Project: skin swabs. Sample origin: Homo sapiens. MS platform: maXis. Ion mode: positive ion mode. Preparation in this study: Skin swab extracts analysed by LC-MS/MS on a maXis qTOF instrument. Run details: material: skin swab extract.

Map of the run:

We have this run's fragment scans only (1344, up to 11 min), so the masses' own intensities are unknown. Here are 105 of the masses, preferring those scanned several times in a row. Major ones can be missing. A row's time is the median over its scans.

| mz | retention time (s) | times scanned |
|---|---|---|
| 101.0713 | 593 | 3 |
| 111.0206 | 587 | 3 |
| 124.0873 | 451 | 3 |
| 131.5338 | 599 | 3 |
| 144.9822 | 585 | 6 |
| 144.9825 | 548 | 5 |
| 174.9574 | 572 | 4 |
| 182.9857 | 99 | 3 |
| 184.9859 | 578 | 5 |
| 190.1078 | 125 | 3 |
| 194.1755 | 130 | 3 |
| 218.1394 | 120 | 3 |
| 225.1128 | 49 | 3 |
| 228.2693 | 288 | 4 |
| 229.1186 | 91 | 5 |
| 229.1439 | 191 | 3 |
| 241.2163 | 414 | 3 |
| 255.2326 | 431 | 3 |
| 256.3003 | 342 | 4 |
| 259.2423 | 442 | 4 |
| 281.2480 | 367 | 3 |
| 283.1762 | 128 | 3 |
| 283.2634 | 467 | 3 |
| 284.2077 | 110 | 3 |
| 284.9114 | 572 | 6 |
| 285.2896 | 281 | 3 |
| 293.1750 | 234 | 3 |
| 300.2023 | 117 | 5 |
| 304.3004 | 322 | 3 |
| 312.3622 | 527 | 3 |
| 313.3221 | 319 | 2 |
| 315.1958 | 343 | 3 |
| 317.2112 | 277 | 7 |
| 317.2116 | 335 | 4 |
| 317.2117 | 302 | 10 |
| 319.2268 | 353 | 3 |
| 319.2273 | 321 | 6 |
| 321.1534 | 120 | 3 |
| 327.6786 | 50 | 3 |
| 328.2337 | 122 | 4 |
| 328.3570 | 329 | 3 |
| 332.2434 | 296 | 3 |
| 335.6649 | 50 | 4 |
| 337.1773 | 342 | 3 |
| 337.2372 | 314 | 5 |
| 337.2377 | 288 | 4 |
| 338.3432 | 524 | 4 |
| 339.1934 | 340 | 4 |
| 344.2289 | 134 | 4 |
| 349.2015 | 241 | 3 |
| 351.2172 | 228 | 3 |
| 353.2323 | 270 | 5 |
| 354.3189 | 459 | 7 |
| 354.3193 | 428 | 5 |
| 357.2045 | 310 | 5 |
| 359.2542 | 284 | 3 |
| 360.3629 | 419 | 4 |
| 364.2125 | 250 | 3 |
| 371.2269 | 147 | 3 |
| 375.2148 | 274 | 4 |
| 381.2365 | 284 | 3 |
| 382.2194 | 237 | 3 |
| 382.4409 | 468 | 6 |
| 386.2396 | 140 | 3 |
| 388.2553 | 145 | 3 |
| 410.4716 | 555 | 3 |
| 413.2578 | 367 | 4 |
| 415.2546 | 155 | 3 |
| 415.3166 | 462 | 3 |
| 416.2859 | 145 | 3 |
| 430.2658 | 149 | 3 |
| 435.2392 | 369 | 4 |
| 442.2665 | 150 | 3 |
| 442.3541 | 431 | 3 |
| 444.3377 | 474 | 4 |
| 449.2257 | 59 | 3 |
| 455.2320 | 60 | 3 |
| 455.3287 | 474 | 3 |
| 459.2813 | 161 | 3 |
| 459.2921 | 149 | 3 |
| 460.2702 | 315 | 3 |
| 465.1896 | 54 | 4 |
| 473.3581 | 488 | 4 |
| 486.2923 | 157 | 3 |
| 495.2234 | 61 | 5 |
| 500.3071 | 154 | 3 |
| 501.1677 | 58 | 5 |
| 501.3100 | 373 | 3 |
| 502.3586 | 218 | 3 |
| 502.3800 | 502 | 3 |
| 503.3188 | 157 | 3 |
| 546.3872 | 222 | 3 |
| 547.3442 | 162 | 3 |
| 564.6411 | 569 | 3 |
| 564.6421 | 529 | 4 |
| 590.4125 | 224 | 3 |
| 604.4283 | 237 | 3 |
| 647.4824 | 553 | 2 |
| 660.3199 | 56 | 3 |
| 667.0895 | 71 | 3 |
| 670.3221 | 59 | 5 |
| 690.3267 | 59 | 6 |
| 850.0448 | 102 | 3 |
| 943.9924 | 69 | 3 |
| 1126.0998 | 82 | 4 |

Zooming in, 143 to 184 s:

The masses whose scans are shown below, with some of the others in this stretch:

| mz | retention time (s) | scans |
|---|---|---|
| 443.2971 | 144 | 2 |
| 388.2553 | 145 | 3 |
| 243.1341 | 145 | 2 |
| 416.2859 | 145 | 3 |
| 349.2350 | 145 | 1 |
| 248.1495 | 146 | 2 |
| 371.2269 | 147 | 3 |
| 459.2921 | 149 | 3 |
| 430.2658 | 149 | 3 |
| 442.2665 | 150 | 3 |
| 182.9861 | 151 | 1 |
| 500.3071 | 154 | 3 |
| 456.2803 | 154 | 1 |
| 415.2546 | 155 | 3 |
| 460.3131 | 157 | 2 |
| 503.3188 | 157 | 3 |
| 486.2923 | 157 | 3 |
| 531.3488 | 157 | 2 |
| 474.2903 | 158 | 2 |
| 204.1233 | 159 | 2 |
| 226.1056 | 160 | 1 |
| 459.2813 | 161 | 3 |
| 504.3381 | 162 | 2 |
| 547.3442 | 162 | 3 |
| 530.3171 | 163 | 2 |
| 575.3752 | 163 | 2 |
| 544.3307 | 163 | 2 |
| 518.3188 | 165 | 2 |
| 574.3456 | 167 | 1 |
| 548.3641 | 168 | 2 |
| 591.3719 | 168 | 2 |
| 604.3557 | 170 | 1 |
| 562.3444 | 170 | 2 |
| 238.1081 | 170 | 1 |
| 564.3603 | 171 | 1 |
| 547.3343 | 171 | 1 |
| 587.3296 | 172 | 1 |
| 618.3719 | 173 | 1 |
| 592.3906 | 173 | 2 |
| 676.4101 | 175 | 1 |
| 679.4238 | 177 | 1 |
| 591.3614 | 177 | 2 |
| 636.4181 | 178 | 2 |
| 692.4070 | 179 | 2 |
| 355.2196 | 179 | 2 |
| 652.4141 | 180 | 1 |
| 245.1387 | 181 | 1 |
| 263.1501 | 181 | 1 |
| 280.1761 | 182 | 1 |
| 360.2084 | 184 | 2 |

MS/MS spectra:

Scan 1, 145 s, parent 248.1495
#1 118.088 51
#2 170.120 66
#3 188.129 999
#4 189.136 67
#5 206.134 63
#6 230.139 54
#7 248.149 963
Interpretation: Ion C11H22NO5+, likely [M+H]+ of C11H21NO5; structure open.
Possible structures for C11H21NO5 [M+H]+ (probability):
- 3-[(2,4-dihydroxy-3,3-dimethylbutanoyl)amino]propyl acetate, CC(=O)OCCCNC(=O)C(O)C(C)(C)CO (0.16)
- CC(=O)OCC(C)(C)C(O)C(=O)NCCCO (in silico) (0.04)
- not listed (0.80)
Assigned peaks:
- 118.088 C5H12NO2+
- 188.129 C9H18NO3+
- 230.139 C11H20NO4+
- 248.149 C11H22NO5+ (precursor)

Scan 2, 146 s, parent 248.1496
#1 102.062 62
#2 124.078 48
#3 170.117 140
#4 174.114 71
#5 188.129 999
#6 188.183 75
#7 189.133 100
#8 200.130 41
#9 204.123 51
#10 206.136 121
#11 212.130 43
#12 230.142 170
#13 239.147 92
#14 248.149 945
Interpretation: Ion C11H22NO5+, likely [M+H]+ of C11H21NO5; structure open.
Possible structures for C11H21NO5 [M+H]+ (probability):
- 3-[(2,4-dihydroxy-3,3-dimethylbutanoyl)amino]propyl acetate, CC(=O)OCCCNC(=O)C(O)C(C)(C)CO (0.16)
- CC(=O)OCC(C)(C)C(O)C(=O)NCCCO (in silico) (0.04)
- not listed (0.80)
Assigned peaks:
- 170.117 C9H16NO2+
- 174.114 C8H16NO3+
- 188.129 C9H18NO3+
- 204.123 C9H18NO4+
- 206.136 C9H20NO4+
- 212.130 C11H18NO3+
- 248.149 C11H22NO5+ (precursor)

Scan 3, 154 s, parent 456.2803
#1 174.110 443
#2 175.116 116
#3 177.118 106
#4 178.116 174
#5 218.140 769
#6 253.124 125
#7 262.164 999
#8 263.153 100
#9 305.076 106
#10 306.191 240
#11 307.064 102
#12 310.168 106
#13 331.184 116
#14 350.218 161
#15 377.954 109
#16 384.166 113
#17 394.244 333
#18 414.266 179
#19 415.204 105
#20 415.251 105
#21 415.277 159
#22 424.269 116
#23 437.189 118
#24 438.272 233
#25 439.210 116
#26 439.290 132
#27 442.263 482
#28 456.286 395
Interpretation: Ion formula C20H42NO10+; adduct and structure open. This ion alone may not settle the call.
Assigned peaks:
- 218.140 C10H20NO4+
- 262.164 C12H24NO5+
- 306.191 C14H28NO6+
- 350.218 C16H32NO7+
- 394.244 C18H36NO8+
- 414.266 C18H40NO9+
- 415.251 C18H39O10+
- 438.272 C20H40NO9+
- 442.263 C19H40NO10+

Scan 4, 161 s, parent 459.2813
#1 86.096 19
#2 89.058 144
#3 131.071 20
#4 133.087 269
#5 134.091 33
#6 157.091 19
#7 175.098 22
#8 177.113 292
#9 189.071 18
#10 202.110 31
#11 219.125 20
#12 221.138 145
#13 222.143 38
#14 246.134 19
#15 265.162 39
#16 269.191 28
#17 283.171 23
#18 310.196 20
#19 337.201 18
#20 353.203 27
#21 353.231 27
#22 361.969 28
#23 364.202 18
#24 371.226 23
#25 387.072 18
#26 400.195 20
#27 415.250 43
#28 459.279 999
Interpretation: [M+H]+ of C20H42O11. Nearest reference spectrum decaethylene glycol, OCCOCCOCCOCCOCCOCCOCCOCCOCCOCCO; the fit is partial, so an isomer is as likely.
Assigned peaks:
- 89.058 C4H9O2+
- 131.071 C6H11O3+
- 133.087 C6H13O3+
- 177.113 C8H17O4+
- 219.125 C10H19O5+
- 221.138 C10H21O5+
- 265.162 C12H25O6+
- 371.226 C16H35O9+
- 415.250 C18H39O10+
- 459.279 C20H43O11+ (precursor)

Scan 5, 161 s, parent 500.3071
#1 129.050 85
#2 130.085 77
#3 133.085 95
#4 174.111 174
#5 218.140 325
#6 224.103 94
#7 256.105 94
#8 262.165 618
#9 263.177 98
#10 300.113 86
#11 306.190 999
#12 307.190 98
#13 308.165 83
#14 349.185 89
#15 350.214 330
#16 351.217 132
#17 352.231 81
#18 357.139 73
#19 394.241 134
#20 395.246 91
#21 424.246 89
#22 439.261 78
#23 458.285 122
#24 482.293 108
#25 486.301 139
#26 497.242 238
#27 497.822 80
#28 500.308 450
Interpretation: Ion formula C22H46NO11+; adduct and structure open. This ion alone may not settle the call.
Assigned peaks:
- 130.085 C6H12NO2+
- 133.085 C6H13O3+
- 174.111 C8H16NO3+
- 218.140 C10H20NO4+
- 262.165 C12H24NO5+
- 263.177 C20H23+
- 306.190 C14H28NO6+
- 350.214 C16H32NO7+
- 352.231 C16H34NO7+
- 357.139 C13H25O11+
- 394.241 C18H36NO8+
- 482.293 C22H44NO10+
- 500.308 C22H46NO11+ (precursor)

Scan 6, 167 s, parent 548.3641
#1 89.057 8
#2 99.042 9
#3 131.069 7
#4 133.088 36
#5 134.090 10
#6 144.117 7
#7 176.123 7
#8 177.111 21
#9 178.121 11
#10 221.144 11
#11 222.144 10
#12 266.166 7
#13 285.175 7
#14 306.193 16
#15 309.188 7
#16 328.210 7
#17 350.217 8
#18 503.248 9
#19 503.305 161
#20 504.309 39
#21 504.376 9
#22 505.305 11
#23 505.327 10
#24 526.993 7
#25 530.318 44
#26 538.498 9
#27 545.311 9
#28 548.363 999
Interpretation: Best ion formula, uncertain: C24H54NO12+. This scan alone may not settle the call.
Assigned peaks:
- 99.042 C5H7O2+
- 131.069 C6H11O3+
- 177.111 C8H17O4+
- 178.121 C11H16NO+
- 503.305 C22H47O12+
- 548.363 C24H54NO12+ (precursor)

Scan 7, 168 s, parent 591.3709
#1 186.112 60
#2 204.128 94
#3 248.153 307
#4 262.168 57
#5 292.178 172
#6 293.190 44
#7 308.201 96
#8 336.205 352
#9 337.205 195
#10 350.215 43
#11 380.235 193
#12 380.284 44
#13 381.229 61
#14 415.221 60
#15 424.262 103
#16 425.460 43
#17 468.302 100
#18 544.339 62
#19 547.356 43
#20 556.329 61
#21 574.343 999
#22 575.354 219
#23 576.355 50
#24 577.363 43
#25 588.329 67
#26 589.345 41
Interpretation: Precursor loses NH3 to 574.343. Formula candidates: C31H51N4O7+, score 0.15; C38H47N4O2+, score 0.12.

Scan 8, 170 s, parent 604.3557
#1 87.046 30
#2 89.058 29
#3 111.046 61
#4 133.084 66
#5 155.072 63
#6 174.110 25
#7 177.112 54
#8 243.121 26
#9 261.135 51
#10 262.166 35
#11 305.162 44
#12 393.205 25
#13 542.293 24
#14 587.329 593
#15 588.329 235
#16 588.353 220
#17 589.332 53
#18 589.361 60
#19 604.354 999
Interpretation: Ion C26H54NO14+, likely [M+NH4]+ of C26H50O14; structure open. This scan alone may not settle the call.
Possible structures for C26H50O14 [M+NH4]+ (probability):
- OCCOCCOCCOCCOCCOC1COC2C(OCCOCCOCCOCCOCCO)COC12 (in silico) (0.08)
- O=C(CCCCC(=O)OCCOCCOCCOCCOCCO)OCCOCCOCCOCCOCCO (in silico) (0.03)
- not listed (0.89)
Assigned peaks:
- 89.058 C4H9O2+
- 133.084 C6H13O3+
- 155.072 C8H11O3+
- 177.112 C8H17O4+
- 243.121 C12H19O5+
- 262.166 C12H24NO5+
- 587.329 C26H51O14+
- 604.354 C26H54NO14+ (precursor)

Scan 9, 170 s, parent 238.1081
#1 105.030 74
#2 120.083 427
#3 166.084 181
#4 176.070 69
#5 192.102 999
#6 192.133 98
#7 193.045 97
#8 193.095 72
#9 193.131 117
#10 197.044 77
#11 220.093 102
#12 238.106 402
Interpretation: Tentatively N-lactoyl-phenylalanine, CC(O)C(=O)NC(Cc1ccccc1)C(=O)O or a related isomer (C12H15NO4, [M+H]+). Class: Carboxylic acids and derivatives. This scan alone may not settle the call.
Possible structures for C12H15NO4 [M+H]+ (probability):
- N-lactoyl-phenylalanine, CC(O)C(=O)NC(Cc1ccccc1)C(=O)O (0.29)
- 3-hydroxypropionyl phenylalanine, O=C(CCO)NC(Cc1ccccc1)C(=O)O (0.05)
- not listed (0.66)
Assigned peaks:
- 176.070 C10H10NO2+
- 192.102 C11H14NO2+
- 238.106 C12H16NO4+ (precursor)

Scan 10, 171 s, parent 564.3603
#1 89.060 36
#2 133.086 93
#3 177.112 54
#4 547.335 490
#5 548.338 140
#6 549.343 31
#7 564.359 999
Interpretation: Likely dodecaethylene glycol, OCCOCCOCCOCCOCCOCCOCCOCCOCCOCCOCCOCCO (C24H50O13, [M+NH4]+).
Possible structures for C24H50O13 [M+NH4]+ (probability):
- dodecaethylene glycol, OCCOCCOCCOCCOCCOCCOCCOCCOCCOCCOCCOCCO (0.80)
- not listed (0.20)
Assigned peaks:
- 89.060 C4H9O2+ from *CCOCCO
- 133.086 C6H13O3+ from *CCOCCOCCO
- 177.112 C8H17O4+ from *CCOCCOCCOCCO
- 547.335 C24H51O13+
- 564.359 C24H54NO13+ (precursor)

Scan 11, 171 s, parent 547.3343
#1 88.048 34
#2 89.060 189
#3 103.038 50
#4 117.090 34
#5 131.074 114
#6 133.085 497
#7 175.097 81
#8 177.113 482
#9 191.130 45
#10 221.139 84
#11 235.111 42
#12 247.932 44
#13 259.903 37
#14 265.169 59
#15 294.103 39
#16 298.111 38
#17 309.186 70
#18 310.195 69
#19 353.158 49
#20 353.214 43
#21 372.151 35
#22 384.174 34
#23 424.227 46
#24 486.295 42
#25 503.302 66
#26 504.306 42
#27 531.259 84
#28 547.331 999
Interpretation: Elutes with scan 10, and together they fit one molecule, C24H50O13, as [M+NH4]+ there and [M+H]+ here. [M+H]+ of C24H50O13; best candidate, uncertain: dodecaethylene glycol, OCCOCCOCCOCCOCCOCCOCCOCCOCCOCCOCCOCCO.
Possible structures for C24H50O13 [M+H]+ (probability):
- dodecaethylene glycol, OCCOCCOCCOCCOCCOCCOCCOCCOCCOCCOCCOCCO (0.54)
- OCCOCCOCCOCCOCCOCCCCOCCOCCOCCOCCOCCOO (0.14)
- COC(COCCOCCOCCOCCOCCOCCOCCOCCOCCOCCO)OC (0.05)
- not listed (0.27)
Assigned peaks:
- 89.060 C4H9O2+
- 103.038 C4H7O3+
- 117.090 C6H13O2+
- 133.085 C6H13O3+
- 175.097 C8H15O4+
- 177.113 C8H17O4+
- 221.139 C10H21O5+
- 235.111 C17H15O+
- 353.214 C16H33O8+
- 503.302 C22H47O12+
- 547.331 C24H51O13+ (precursor)

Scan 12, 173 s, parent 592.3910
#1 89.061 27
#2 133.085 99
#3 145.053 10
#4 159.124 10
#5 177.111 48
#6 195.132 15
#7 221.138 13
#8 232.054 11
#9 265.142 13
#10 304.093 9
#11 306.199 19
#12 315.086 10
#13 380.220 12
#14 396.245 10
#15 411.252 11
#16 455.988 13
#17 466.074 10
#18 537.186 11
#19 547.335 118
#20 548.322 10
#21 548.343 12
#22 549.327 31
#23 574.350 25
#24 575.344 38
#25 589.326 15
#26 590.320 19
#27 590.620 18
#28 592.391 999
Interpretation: Ion C26H58NO13+, likely [M+NH4]+ of C26H54O13; structure open. This scan alone may not settle the call.
Possible structures for C26H54O13 [M+NH4]+ (probability):
- CCOCCOCCOCCOCCOCCOCCOCCOCCOCCOCCOCCOCCO (0.32)
- OCCOCCOCCOCCOCCOCCCCOCCOCCOCCOCCOCCOCCO (0.16)
- not listed (0.52)
Assigned peaks:
- 89.061 C4H9O2+
- 133.085 C6H13O3+
- 177.111 C8H17O4+
- 221.138 C10H21O5+
- 265.142 C15H21O4+
- 547.335 C24H51O13+
- 548.322 C23H50NO13+
- 592.391 C26H58NO13+ (precursor)

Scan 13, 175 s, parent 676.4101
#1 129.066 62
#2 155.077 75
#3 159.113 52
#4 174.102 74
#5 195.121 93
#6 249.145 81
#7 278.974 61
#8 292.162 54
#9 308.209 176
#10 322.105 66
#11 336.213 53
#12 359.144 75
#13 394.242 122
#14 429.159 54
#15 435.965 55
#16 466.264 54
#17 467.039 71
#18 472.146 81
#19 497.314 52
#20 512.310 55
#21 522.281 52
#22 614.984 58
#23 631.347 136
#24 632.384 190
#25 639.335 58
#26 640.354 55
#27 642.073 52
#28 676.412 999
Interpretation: Best ion formula, uncertain: C30H62NO15+. This ion alone may not settle the call.
Assigned peaks:
- 195.121 C8H19O5+
- 249.145 C15H21O3+
- 308.209 C14H30NO6+
- 322.105 C19H16NO4+
- 394.242 C18H36NO8+
- 497.314 C27H45O8+
- 512.310 C23H46NO11+
- 522.281 C20H44NO14+
- 631.347 C28H55O15+
- 632.384 C28H58NO14+
- 676.412 C30H62NO15+ (precursor)

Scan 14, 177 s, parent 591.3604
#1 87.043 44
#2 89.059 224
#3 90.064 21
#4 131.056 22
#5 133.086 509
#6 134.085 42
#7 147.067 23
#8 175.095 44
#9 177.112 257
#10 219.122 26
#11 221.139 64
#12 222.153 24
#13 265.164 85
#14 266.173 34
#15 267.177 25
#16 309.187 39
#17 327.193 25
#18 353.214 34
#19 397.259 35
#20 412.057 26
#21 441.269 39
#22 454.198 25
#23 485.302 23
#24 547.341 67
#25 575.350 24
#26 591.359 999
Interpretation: Likely HO-PEG13-OH, OCCOCCOCCOCCOCCOCCOCCOCCOCCOCCOCCOCCOCCO (C26H54O14, [M+H]+). Class: Organooxygen compounds.
Possible structures for C26H54O14 [M+H]+ (probability):
- HO-PEG13-OH, OCCOCCOCCOCCOCCOCCOCCOCCOCCOCCOCCOCCOCCO (0.89)
- not listed (0.11)
Assigned peaks:
- 87.043 C4H7O2+
- 89.059 C4H9O2+ from *CCOCCO
- 133.086 C6H13O3+ from *CCOCCOCCO
- 147.067 C6H11O4+
- 175.095 C8H15O4+
- 177.112 C8H17O4+ from *CCOCCOCCOCCO
- 219.122 C10H19O5+
- 221.139 C10H21O5+ from *CCOCCOCCOCCOCCO
- 265.164 C12H25O6+ from *CCOCCOCCOCCOCCOCCO
- 267.177 C19H23O+
- 353.214 C16H33O8+ from *CCOCCOCCOCCOCCOCCOCCOCCO
- 441.269 C20H41O10+ from *CCOCCOCCOCCOCCOCCOCCOCCOCCOCCO
- 591.359 C26H55O14+ (precursor)

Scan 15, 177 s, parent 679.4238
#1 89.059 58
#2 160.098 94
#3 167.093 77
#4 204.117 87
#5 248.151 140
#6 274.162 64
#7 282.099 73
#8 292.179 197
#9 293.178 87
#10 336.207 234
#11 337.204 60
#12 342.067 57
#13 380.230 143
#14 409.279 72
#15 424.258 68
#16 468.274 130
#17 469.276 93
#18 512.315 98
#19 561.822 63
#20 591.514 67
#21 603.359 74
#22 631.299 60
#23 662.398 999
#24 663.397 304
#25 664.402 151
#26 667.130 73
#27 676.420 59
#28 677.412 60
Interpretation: Precursor loses NH3 to 662.398. Small ions: 89.059 C4H9O2+. Formula candidates: C35H59N4O9+, score 0.17; C42H55N4O4+, score 0.10.

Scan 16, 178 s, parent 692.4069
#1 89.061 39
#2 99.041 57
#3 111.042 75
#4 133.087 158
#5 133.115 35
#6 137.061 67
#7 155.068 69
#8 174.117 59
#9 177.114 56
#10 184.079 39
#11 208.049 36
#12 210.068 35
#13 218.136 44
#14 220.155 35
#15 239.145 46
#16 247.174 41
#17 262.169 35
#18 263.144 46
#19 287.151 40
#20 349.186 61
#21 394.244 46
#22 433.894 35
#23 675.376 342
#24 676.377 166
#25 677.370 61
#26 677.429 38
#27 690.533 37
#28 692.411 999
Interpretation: Precursor loses NH3 to 675.376. Small ions: 89.061 C4H9O2+.

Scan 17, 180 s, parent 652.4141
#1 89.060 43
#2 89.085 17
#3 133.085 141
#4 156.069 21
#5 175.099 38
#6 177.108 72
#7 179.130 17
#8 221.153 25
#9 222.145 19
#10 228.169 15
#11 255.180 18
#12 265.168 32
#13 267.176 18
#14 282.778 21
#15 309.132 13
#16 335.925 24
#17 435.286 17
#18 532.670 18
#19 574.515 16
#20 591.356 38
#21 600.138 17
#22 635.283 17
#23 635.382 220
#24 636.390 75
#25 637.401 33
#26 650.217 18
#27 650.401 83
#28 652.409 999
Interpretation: [M+NH4]+ of C28H58O15: HO-PEG14-OH, OCCOCCOCCOCCOCCOCCOCCOCCOCCOCCOCCOCCOCCOCCO.
Possible structures for C28H58O15 [M+NH4]+ (probability):
- HO-PEG14-OH, OCCOCCOCCOCCOCCOCCOCCOCCOCCOCCOCCOCCOCCOCCO (0.97)
- not listed (0.03)
Assigned peaks:
- 89.060 C4H9O2+ from *CCOCCO
- 133.085 C6H13O3+ from *CCOCCOCCO
- 221.153 C14H21O2+
- 267.176 C19H23O+
- 309.132 C16H21O6+
- 591.356 C26H55O14+ from *OCCOCCOCCOCCOCCOCCOCCOCCOCCOCCOCCOCCOCCO
- 635.382 C28H59O15+
- 652.409 C28H62NO15+ (precursor)

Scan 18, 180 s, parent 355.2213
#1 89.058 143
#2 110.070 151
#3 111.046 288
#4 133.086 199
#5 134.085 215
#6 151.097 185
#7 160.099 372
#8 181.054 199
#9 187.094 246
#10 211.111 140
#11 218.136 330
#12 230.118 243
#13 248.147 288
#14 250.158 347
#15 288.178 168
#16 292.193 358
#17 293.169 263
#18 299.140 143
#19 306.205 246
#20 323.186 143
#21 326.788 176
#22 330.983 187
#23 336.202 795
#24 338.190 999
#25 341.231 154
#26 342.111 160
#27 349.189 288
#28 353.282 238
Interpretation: Small ions: 111.046 C6H7O2+, 89.058 C4H9O2+.

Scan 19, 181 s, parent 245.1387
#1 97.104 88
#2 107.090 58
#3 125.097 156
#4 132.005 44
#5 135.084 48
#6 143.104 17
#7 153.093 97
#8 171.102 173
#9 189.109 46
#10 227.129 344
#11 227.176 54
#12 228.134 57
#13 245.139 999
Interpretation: Ion formula C12H21O5+; adduct and structure open.
Assigned peaks:
- 125.097 C8H13O+
- 171.102 C9H15O3+
- 227.129 C12H19O4+
- 245.139 C12H21O5+ (precursor)

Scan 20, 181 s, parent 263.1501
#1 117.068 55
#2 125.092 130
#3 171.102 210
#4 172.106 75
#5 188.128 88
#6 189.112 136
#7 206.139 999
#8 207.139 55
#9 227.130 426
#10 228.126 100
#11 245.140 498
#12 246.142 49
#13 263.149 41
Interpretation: Best ion formula, uncertain: C12H23O6+. This scan alone may not settle the call.
Assigned peaks:
- 117.068 C9H9+
- 171.102 C9H15O3+
- 189.112 C9H17O4+
- 227.130 C12H19O4+
- 245.140 C12H21O5+
- 263.149 C12H23O6+ (precursor)

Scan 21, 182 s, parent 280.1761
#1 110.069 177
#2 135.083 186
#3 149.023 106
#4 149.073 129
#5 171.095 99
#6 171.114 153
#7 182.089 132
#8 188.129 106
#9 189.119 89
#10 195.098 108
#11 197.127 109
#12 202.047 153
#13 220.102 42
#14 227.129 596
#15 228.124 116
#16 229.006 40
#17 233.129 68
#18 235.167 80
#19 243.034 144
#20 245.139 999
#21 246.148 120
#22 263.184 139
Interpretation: Likely the lipid MG 9:1;O2 (C12H22O6, [M+NH4]+).
Assigned peaks:
- 188.129 C9H18NO3+
- 227.129 C12H19O4+
- 228.124 C11H18NO4+
- 245.139 C12H21O5+

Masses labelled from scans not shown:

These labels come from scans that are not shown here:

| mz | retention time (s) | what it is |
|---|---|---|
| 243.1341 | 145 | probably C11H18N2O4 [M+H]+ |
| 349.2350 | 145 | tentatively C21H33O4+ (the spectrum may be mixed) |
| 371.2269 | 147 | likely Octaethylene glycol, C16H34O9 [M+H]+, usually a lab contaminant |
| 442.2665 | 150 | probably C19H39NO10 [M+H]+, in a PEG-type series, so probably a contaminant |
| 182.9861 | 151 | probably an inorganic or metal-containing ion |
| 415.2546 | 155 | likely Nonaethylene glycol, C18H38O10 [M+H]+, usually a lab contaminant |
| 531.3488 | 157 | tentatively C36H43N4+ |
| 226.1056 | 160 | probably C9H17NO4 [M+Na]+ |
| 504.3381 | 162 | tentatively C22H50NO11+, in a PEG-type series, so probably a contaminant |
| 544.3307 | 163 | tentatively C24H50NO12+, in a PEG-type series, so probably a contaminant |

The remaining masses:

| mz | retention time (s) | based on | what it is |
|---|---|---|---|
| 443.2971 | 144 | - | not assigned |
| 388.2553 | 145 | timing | probably [M+NH4]+ of the molecule that gives 371.2269 (likely Octaethylene glycol), usually a lab contaminant |
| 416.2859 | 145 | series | probably an ethoxylated polymer, in a series 44.026 Da apart in neutral mass |
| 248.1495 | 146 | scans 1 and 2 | probably C11H21NO5 [M+H]+ |
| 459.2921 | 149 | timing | probably [M+NH4]+ of the molecule that gives 442.2665 (C19H39NO10), in a PEG-type series, so probably a contaminant |
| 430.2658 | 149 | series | probably an ethoxylated polymer, in a series 44.026 Da apart in neutral mass |
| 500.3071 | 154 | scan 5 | probably C22H46NO11+, in a PEG-type series, so probably a contaminant |
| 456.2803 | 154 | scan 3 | probably C20H42NO10+, in a PEG-type series, so probably a contaminant |
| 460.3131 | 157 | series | probably an ethoxylated polymer, in a series 44.026 Da apart in neutral mass |
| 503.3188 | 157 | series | probably an ethoxylated polymer, in a series 44.026 Da apart in neutral mass |
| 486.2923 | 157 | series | probably an ethoxylated polymer, in a series 44.026 Da apart in neutral mass |
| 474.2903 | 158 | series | probably an ethoxylated polymer, in a series 44.026 Da apart in neutral mass |
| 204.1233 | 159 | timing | probably [M+H]+ of the molecule that gives 226.1056 (C9H17NO4) |
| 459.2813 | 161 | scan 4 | tentatively decaethylene glycol or an isomer, C20H42O11 [M+H]+, usually a lab contaminant |
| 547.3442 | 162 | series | probably an ethoxylated polymer, in a series 44.026 Da apart in neutral mass |
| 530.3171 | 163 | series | probably an ethoxylated polymer, in a series 44.026 Da apart in neutral mass |
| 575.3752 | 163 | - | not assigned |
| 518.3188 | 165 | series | probably an ethoxylated polymer, in a series 44.026 Da apart in neutral mass |
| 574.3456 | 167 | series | probably an ethoxylated polymer, in a series 44.026 Da apart in neutral mass |
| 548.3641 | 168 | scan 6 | tentatively C24H54NO12+, in a PEG-type series, so probably a contaminant |
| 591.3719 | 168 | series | probably an ethoxylated polymer, in a series 44.026 Da apart in neutral mass |
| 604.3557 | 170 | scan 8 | probably C26H50O14 [M+NH4]+ |
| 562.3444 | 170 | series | probably an ethoxylated polymer, in a series 44.026 Da apart in neutral mass |
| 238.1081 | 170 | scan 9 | tentatively N-lactoyl-phenylalanine or an isomer, C12H15NO4 [M+H]+ |
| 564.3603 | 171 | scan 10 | likely dodecaethylene glycol, C24H50O13 [M+NH4]+, usually a lab contaminant |
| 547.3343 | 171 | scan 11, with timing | probably [M+H]+ of the molecule that gives 564.3603 (likely dodecaethylene glycol), usually a lab contaminant |
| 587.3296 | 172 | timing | probably [M+H]+ of the molecule that gives 604.3557 (C26H50O14) |
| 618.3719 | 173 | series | probably an ethoxylated polymer, in a series 44.026 Da apart in neutral mass |
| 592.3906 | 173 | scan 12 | probably C26H54O13 [M+NH4]+, in a PEG-type series, so probably a contaminant |
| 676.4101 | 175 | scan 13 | tentatively C30H62NO15+ |
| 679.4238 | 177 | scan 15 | not assigned |
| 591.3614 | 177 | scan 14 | likely HO-PEG13-OH, C26H54O14 [M+H]+, usually a lab contaminant |
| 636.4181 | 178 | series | probably an ethoxylated polymer, in a series 44.026 Da apart in neutral mass |
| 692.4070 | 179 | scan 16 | not assigned |
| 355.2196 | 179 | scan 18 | not assigned |
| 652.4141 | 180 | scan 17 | HO-PEG14-OH, C28H58O15 [M+NH4]+, usually a lab contaminant |
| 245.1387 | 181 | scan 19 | C12H21O5+ |
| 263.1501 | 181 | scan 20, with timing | probably [M+H]+ of the molecule that gives 280.1761 (likely MG 9:1;O2) |
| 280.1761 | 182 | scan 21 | likely MG 9:1;O2, C12H22O6 [M+NH4]+ |
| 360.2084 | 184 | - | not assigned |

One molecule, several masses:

- At 147 s, 2 masses probably come from one molecule, likely Octaethylene glycol (C16H34O9), usually a lab contaminant: 371.2269 [M+H]+ and 388.2553 [M+NH4]+.
- At 150 s, 2 masses probably come from one molecule, C19H39NO10, in a PEG-type series, so probably a contaminant: 442.2665 [M+H]+ and 459.2921 [M+NH4]+.
- At 160 s, 2 masses probably come from one molecule, C9H17NO4: 226.1056 [M+Na]+ and 204.1233 [M+H]+.
- At 170 s, 2 masses probably come from one molecule, C26H50O14: 604.3557 [M+NH4]+ and 587.3296 [M+H]+.
- At 171 s, 2 masses probably come from one molecule, likely dodecaethylene glycol (C24H50O13), usually a lab contaminant: 564.3603 [M+NH4]+ and 547.3343 [M+H]+.
- At 182 s, 2 masses probably come from one molecule, likely MG 9:1;O2 (C12H22O6): 280.1761 [M+NH4]+ and 263.1501 [M+H]+.